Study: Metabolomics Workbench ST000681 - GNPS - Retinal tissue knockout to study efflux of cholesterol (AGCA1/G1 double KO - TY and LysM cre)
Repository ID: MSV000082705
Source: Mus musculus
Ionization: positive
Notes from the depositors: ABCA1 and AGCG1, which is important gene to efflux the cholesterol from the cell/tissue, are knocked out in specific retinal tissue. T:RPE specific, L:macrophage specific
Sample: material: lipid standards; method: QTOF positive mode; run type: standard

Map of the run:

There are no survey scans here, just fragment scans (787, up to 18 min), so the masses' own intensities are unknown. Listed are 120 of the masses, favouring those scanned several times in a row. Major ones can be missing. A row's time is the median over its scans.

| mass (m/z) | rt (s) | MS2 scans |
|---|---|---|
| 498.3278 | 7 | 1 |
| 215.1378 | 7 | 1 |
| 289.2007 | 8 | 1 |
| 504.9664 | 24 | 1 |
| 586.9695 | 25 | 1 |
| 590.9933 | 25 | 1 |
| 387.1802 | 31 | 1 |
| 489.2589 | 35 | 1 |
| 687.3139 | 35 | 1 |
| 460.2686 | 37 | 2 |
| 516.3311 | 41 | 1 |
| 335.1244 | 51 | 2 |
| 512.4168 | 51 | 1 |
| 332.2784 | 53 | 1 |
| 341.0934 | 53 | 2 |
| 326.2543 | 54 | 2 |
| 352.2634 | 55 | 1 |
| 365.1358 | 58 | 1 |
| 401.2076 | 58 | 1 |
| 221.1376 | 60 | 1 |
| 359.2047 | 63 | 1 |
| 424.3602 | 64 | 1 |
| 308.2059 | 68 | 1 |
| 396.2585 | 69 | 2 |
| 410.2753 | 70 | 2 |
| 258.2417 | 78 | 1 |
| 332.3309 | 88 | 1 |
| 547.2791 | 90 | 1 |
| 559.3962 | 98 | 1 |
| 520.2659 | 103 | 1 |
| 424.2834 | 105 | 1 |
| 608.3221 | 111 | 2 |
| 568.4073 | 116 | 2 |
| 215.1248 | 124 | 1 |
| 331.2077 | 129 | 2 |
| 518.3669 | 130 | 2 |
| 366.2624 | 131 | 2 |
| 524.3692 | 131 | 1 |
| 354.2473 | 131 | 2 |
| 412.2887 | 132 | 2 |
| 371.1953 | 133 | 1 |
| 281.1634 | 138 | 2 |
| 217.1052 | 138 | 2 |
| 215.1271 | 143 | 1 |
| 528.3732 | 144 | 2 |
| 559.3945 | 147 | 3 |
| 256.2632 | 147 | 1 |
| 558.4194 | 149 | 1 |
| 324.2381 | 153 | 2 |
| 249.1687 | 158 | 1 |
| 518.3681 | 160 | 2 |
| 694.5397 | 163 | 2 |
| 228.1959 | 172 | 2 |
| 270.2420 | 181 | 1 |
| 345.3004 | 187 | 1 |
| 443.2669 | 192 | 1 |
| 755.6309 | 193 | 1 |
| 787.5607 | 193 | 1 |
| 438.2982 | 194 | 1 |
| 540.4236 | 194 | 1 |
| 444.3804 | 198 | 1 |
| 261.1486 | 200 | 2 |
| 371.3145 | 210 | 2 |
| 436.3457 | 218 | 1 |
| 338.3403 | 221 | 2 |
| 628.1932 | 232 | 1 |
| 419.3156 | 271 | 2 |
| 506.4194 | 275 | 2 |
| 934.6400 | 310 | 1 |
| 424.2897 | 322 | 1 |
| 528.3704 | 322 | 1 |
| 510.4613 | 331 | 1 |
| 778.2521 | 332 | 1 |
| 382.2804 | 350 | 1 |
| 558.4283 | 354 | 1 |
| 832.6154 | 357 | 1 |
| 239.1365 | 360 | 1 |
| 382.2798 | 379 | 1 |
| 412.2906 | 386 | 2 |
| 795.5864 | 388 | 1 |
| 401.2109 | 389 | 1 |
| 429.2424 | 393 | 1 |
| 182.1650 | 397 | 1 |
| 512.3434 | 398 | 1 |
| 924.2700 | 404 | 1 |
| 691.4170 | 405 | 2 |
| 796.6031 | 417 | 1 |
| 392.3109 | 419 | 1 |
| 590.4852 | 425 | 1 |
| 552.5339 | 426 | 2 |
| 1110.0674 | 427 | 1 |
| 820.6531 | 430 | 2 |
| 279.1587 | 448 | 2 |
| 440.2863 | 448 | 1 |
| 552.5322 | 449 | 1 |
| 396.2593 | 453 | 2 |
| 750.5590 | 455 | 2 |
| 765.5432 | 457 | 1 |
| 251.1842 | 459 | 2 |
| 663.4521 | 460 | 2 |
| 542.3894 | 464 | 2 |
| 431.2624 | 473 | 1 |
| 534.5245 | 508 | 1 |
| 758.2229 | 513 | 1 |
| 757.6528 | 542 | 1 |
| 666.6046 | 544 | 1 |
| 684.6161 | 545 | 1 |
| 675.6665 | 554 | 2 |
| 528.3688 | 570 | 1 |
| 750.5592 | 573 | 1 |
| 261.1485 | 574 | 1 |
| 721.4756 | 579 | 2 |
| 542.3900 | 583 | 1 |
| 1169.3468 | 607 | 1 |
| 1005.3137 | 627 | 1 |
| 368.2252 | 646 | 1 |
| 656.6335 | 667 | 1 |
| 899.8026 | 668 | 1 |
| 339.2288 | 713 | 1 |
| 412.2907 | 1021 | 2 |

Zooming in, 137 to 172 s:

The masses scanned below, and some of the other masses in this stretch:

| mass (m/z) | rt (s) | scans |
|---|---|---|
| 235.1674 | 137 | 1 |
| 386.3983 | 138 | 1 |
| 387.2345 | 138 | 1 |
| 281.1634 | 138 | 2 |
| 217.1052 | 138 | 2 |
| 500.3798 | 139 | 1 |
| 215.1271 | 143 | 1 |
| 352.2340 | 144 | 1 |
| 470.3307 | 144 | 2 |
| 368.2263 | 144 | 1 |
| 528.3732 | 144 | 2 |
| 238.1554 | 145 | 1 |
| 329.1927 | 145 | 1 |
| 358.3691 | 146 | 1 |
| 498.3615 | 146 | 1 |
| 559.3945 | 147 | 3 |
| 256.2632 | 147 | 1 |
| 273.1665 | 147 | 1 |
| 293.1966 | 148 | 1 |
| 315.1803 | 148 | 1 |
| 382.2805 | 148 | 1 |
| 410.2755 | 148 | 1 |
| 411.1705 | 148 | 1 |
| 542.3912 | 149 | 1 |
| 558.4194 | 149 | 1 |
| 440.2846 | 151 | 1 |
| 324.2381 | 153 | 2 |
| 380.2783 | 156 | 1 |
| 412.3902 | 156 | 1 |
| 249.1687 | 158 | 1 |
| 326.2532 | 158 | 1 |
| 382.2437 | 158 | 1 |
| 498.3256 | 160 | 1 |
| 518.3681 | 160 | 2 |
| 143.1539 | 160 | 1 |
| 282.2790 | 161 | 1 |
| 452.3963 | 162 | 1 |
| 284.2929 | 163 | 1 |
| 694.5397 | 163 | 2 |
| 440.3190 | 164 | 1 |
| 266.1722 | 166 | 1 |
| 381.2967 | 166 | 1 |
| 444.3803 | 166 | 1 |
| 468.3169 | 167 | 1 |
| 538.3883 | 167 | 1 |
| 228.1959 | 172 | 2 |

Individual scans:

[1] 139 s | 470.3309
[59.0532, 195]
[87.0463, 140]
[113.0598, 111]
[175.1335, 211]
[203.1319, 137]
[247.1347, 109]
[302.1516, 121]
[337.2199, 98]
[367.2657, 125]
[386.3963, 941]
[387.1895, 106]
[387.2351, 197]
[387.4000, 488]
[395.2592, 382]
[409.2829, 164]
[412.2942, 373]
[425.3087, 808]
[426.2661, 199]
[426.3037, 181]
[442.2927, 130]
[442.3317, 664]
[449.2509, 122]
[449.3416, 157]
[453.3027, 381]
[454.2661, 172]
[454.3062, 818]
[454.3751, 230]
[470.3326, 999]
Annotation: Precursor loses NH3 to 453.3027, CH3NO to 425.3087.

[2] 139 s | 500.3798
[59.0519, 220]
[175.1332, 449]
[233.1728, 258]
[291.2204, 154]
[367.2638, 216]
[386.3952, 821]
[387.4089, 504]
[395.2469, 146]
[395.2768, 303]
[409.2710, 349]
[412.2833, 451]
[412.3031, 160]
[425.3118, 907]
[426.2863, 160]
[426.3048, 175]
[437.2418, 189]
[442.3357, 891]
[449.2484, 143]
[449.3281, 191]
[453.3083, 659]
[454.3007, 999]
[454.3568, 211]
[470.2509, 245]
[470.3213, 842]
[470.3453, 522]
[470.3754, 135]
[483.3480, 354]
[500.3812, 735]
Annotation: Best ion formula, uncertain: C24H54NO9+. The call may need more than this one scan.

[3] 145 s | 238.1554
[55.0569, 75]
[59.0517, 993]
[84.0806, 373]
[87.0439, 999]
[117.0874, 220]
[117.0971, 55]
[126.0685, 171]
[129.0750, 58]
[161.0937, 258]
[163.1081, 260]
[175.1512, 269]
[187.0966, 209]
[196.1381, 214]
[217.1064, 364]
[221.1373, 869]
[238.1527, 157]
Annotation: Fragments with one fitting formula: 87.0439 C4H7O2+, 84.0806 C5H10N+. Often a marker: 84.0806 (lysine or pipecolate immonium); isomers are possible.

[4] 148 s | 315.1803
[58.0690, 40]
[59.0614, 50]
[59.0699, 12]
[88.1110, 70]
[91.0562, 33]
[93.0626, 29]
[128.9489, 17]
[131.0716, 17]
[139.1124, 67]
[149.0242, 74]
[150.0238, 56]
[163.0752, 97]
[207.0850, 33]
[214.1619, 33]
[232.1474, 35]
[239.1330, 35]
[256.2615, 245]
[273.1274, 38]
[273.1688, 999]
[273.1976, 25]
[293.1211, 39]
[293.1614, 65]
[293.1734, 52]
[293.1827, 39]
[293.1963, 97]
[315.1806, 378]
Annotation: Tentative formulas, best first: C16H27O6+ 0.18. Precursor loses C2H2O to 273.1688. Fragments with one fitting formula: 88.1110 C5H14N+.

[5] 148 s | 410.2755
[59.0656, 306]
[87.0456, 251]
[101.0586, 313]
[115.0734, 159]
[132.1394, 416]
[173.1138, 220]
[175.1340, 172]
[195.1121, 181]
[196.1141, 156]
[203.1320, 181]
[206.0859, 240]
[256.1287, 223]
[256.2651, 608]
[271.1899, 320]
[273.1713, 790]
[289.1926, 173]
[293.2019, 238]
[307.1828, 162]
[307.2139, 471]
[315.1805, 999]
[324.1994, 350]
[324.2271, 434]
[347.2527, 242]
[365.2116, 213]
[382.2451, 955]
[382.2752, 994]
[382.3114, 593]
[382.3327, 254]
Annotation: Precursor loses C2H4 to 382.2451. Fragments with one fitting formula: 132.1394 C7H18NO+.

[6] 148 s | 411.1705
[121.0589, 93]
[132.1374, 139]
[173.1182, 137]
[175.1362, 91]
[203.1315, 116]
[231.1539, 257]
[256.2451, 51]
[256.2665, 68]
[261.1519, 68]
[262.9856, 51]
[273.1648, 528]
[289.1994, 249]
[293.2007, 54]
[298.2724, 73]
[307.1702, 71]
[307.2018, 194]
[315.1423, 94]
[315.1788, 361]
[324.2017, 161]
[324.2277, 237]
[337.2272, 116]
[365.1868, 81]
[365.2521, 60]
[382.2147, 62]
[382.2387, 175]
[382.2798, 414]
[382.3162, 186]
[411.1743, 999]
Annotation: Fragments with one fitting formula: 132.1374 C7H18NO+.

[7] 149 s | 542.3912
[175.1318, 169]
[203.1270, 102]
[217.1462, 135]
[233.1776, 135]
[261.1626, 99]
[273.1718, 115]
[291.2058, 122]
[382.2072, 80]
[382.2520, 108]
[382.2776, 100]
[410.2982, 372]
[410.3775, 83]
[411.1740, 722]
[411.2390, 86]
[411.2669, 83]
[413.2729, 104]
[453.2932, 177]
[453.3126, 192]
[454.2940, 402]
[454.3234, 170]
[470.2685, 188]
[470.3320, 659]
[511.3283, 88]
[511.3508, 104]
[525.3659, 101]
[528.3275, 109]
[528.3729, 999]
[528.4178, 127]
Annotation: Precursor loses NH3 to 525.3659, CH5N to 511.3508.

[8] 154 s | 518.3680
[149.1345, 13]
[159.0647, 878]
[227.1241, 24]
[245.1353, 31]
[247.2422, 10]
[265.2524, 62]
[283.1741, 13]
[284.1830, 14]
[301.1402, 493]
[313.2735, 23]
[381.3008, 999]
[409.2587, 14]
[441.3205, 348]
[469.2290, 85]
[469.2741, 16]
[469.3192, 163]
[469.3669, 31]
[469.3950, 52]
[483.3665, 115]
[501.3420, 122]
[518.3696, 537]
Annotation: Tentatively 2,3-diacetyloxypropyl 12-acetyloxyoctadecanoate, CCCCCCC(CCCCCCCCCCC(=O)OCC(COC(C)=O)OC(C)=O)OC(C)=O or a related isomer (C27H48O8, [M+NH4]+).
Candidates for C27H48O8 [M+NH4]+, with the chance of each: 2,3-diacetyloxypropyl 12-acetyloxyoctadecanoate, CCCCCCC(CCCCCCCCCCC(=O)OCC(COC(C)=O)OC(C)=O)OC(C)=O, p=0.22; 1,3-diacetyloxypropan-2-yl 12-acetyloxyoctadecanoate, CCCCCCC(CCCCCCCCCCC(=O)OC(COC(C)=O)COC(C)=O)OC(C)=O, p=0.07; 2,3-diacetyloxypropyl 10-acetyloxyoctadecanoate, CCCCCCCCC(CCCCCCCCC(=O)OCC(COC(C)=O)OC(C)=O)OC(C)=O, p=0.04; something else, p=0.67

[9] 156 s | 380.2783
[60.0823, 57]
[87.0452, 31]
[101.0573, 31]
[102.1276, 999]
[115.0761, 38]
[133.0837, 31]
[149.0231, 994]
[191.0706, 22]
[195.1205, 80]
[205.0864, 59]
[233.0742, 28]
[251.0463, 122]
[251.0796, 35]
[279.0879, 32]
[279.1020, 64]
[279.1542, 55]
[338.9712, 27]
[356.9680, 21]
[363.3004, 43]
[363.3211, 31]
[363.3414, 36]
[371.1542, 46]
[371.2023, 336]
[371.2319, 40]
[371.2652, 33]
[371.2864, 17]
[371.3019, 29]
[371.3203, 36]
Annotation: Fragments: 205.0864 C12H13O3+, 149.0231 C8H5O3+. Best ion formula, uncertain: C22H38NO4+. Class: Benzene and substituted derivatives.

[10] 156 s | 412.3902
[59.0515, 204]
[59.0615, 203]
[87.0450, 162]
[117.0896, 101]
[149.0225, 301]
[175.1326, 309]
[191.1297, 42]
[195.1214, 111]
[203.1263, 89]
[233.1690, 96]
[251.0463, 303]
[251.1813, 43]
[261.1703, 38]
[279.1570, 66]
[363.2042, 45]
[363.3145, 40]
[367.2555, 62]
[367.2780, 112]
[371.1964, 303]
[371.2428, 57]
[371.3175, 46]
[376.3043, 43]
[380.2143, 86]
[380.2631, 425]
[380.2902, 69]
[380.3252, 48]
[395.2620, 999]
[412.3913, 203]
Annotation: Fragments with one fitting formula: 87.0450 C4H7O2+, 59.0615 C2H7N2+.

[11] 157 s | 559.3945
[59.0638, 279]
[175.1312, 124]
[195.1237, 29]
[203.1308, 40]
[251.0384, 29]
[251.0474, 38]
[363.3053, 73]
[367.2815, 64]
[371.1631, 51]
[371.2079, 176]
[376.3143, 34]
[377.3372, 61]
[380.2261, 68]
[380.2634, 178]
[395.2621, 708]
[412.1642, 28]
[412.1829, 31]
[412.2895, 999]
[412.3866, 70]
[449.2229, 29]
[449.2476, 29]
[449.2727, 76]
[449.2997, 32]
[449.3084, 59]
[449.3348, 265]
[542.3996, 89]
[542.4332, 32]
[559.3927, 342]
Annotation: Composition C29H55N2O8+; not identified further. This ion alone may not settle the call.

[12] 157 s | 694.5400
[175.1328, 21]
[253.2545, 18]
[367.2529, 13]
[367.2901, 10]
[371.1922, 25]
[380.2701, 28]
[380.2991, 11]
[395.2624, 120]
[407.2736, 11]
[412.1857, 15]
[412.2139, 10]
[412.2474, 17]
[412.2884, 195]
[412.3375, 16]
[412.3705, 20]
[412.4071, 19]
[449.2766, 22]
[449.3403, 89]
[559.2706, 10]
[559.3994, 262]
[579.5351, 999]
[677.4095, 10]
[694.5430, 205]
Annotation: Best ion formula, uncertain: C37H77NO8P+.

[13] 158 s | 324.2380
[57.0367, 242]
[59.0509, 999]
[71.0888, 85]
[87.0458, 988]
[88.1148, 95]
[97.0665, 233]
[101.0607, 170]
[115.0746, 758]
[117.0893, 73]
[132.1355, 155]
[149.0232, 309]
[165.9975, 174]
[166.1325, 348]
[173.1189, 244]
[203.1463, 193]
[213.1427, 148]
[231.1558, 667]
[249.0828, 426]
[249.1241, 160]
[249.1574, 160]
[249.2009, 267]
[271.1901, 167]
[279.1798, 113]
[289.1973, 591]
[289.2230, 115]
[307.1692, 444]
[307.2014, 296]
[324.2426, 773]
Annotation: Precursor loses C2H7N to 279.1798. Fragments with one fitting formula: 101.0607 C5H9O2+.

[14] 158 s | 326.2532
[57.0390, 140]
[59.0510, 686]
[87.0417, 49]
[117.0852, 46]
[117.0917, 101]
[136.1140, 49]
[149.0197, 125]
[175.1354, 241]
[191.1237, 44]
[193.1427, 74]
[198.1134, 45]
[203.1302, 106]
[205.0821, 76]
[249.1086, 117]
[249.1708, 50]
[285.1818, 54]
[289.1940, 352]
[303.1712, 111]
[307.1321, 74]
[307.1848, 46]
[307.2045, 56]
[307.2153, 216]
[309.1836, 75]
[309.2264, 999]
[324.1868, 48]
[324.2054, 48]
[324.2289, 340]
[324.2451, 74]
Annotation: Best ion formula, uncertain: C15H36NO6+. The call may need more than this one scan. Much of the strong signal is not assigned to this ion.

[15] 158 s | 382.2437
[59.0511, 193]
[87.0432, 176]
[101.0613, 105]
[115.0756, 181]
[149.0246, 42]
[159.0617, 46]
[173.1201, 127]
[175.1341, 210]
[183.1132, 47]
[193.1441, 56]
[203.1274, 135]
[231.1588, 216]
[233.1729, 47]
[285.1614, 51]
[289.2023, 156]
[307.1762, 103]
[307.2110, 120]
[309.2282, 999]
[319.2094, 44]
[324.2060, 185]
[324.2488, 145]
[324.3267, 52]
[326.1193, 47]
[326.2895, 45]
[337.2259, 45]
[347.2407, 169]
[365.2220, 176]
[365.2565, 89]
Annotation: Tentative formulas, best first: C17H36NO8+ 0.17. Precursor loses C2H5NO2 to 307.2110. Fragments with one fitting formula: 87.0432 C4H7O2+.

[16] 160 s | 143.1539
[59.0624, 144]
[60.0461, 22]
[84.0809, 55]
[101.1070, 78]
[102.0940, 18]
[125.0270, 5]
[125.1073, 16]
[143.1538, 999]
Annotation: Assigned ions: 101.1070 C5H13N2+, 84.0809 C5H10N+. C8H19N2+; most likely C8H18N2 as [M+H]+. No structure assigned.

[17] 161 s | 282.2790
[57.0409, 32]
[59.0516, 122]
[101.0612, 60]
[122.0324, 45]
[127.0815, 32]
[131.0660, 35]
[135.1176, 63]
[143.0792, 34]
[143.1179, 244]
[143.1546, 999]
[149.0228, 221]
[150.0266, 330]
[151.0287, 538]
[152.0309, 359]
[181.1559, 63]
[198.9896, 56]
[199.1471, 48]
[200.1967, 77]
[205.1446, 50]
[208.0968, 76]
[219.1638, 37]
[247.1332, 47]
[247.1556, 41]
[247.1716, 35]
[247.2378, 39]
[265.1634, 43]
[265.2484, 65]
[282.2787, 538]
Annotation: Best ion formula, uncertain: C18H36NO+. Much of the strong signal is not assigned to this ion.

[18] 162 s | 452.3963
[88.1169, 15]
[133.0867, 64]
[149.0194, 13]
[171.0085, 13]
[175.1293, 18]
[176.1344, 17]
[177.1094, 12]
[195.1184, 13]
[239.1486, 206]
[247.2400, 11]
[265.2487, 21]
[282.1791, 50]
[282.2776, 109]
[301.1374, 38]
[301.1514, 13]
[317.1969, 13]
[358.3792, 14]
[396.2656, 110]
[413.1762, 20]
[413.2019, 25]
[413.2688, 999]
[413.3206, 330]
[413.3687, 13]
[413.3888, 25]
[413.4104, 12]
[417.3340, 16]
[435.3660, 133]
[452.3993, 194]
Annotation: Best ion formula, uncertain: C24H54NO6+. A better scan would help confirm this. Much of the strong signal is not assigned to this ion.

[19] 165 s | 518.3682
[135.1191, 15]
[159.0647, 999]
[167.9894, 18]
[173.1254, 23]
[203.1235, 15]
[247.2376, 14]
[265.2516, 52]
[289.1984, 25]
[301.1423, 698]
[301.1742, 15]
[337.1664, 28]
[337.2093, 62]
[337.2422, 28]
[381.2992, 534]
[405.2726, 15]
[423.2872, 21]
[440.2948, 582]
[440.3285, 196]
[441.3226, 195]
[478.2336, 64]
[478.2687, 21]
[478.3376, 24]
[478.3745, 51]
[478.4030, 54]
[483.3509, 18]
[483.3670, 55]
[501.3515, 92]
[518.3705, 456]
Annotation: Assigned ions: 381.2992 C23H41O4+, 159.0647 C7H11O4+. Best ion formula, uncertain: C27H52NO8+.
Candidates for C27H48O8 [M+NH4]+, with the chance of each: 2,3-diacetyloxypropyl 12-acetyloxyoctadecanoate, CCCCCCC(CCCCCCCCCCC(=O)OCC(COC(C)=O)OC(C)=O)OC(C)=O, p=0.34; 1,3-diacetyloxypropan-2-yl 10-acetyloxyoctadecanoate, CCCCCCCCC(CCCCCCCCC(=O)OC(COC(C)=O)COC(C)=O)OC(C)=O, p=0.05; 1,3-diacetyloxypropan-2-yl 9-acetyloxyoctadecanoate, CCCCCCCCCC(CCCCCCCC(=O)OC(COC(C)=O)COC(C)=O)OC(C)=O, p=0.05; something else, p=0.56

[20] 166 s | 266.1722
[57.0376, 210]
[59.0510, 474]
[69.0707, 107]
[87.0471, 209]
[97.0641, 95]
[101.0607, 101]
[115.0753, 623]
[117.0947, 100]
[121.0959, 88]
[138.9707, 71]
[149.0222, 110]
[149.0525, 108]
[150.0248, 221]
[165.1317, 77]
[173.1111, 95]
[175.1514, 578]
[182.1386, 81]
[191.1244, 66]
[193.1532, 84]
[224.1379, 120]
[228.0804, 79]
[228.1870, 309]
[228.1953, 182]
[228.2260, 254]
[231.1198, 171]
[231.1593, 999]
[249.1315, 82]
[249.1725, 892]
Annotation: Fragments with one fitting formula: 101.0607 C5H9O2+, 69.0707 C5H9+.

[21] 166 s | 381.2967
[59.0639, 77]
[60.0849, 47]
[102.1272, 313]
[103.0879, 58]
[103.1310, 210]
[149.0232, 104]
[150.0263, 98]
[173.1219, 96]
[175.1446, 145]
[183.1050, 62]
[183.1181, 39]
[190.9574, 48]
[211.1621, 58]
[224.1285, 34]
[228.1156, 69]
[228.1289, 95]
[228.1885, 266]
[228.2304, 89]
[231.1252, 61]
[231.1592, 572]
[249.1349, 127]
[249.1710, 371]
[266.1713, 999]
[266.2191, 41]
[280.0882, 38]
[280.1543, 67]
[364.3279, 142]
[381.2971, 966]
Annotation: Composition C23H41O4+; not identified further. Possibly formed in the source. Much of the strong signal is not assigned to this ion.

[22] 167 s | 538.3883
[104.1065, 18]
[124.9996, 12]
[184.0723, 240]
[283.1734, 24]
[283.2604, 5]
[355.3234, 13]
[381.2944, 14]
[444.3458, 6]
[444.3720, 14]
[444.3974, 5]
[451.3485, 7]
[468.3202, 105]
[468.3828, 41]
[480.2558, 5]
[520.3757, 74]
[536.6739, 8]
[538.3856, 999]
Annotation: Peaks explained: 520.3757 C27H55NO6P+, 184.0723 C5H15NO4P+. Fragments are those of a lysophosphatidylcholine. Mass fits LPC 19:0, C27H56NO7P, as [M+H]+.

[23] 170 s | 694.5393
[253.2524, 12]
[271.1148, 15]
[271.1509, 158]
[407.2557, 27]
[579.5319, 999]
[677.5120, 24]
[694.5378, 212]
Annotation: Best ion formula, uncertain: C37H77NO8P+. A better scan would help confirm this.

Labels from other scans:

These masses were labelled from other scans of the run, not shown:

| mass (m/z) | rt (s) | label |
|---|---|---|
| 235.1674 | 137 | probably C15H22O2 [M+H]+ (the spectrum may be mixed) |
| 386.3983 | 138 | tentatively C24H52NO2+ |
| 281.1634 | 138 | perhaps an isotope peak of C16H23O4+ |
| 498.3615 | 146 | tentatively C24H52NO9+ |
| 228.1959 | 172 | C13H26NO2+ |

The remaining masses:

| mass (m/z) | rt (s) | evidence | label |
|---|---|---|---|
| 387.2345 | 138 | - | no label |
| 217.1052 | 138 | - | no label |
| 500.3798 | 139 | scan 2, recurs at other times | tentatively C24H54NO9+ (perhaps background, or a peak's tail) |
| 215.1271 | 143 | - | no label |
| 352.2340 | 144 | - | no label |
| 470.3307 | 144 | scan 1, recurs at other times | no label (perhaps background, or a peak's tail) |
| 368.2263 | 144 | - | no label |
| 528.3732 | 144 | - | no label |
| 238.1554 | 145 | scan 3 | no label |
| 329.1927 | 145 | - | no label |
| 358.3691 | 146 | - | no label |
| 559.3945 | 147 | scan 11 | probably C29H55N2O8+ |
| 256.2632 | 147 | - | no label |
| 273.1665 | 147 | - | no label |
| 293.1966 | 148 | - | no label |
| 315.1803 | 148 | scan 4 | no label |
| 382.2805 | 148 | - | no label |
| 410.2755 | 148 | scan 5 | no label |
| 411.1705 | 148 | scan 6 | no label |
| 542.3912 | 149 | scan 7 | no label |
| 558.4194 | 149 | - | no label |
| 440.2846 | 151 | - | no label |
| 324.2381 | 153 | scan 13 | no label |
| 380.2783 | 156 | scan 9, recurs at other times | tentatively C22H38NO4+ (perhaps background, or a peak's tail) |
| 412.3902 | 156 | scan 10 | no label |
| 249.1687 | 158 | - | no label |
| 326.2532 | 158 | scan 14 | tentatively C15H36NO6+ (the spectrum may be mixed) |
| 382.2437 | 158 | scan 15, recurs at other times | no label (perhaps background, or a peak's tail) |
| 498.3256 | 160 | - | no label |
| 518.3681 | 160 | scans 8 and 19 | tentatively 2,3-diacetyloxypropyl 12-acetyloxyoctadecanoate or an isomer, C27H48O8 [M+NH4]+ |
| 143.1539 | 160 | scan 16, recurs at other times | probably C8H18N2 [M+H]+ (perhaps background, or a peak's tail) |
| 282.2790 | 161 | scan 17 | tentatively C18H36NO+ (the spectrum may be mixed) |
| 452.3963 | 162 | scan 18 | tentatively C24H54NO6+ (the spectrum may be mixed) |
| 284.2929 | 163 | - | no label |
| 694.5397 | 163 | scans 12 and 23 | tentatively C37H77NO8P+ |
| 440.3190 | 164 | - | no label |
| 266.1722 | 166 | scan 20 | no label |
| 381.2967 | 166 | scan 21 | probably C23H41O4+ (the spectrum may be mixed) |
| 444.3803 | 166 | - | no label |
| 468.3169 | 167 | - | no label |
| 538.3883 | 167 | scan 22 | LPC 19:0, C27H56NO7P [M+H]+ |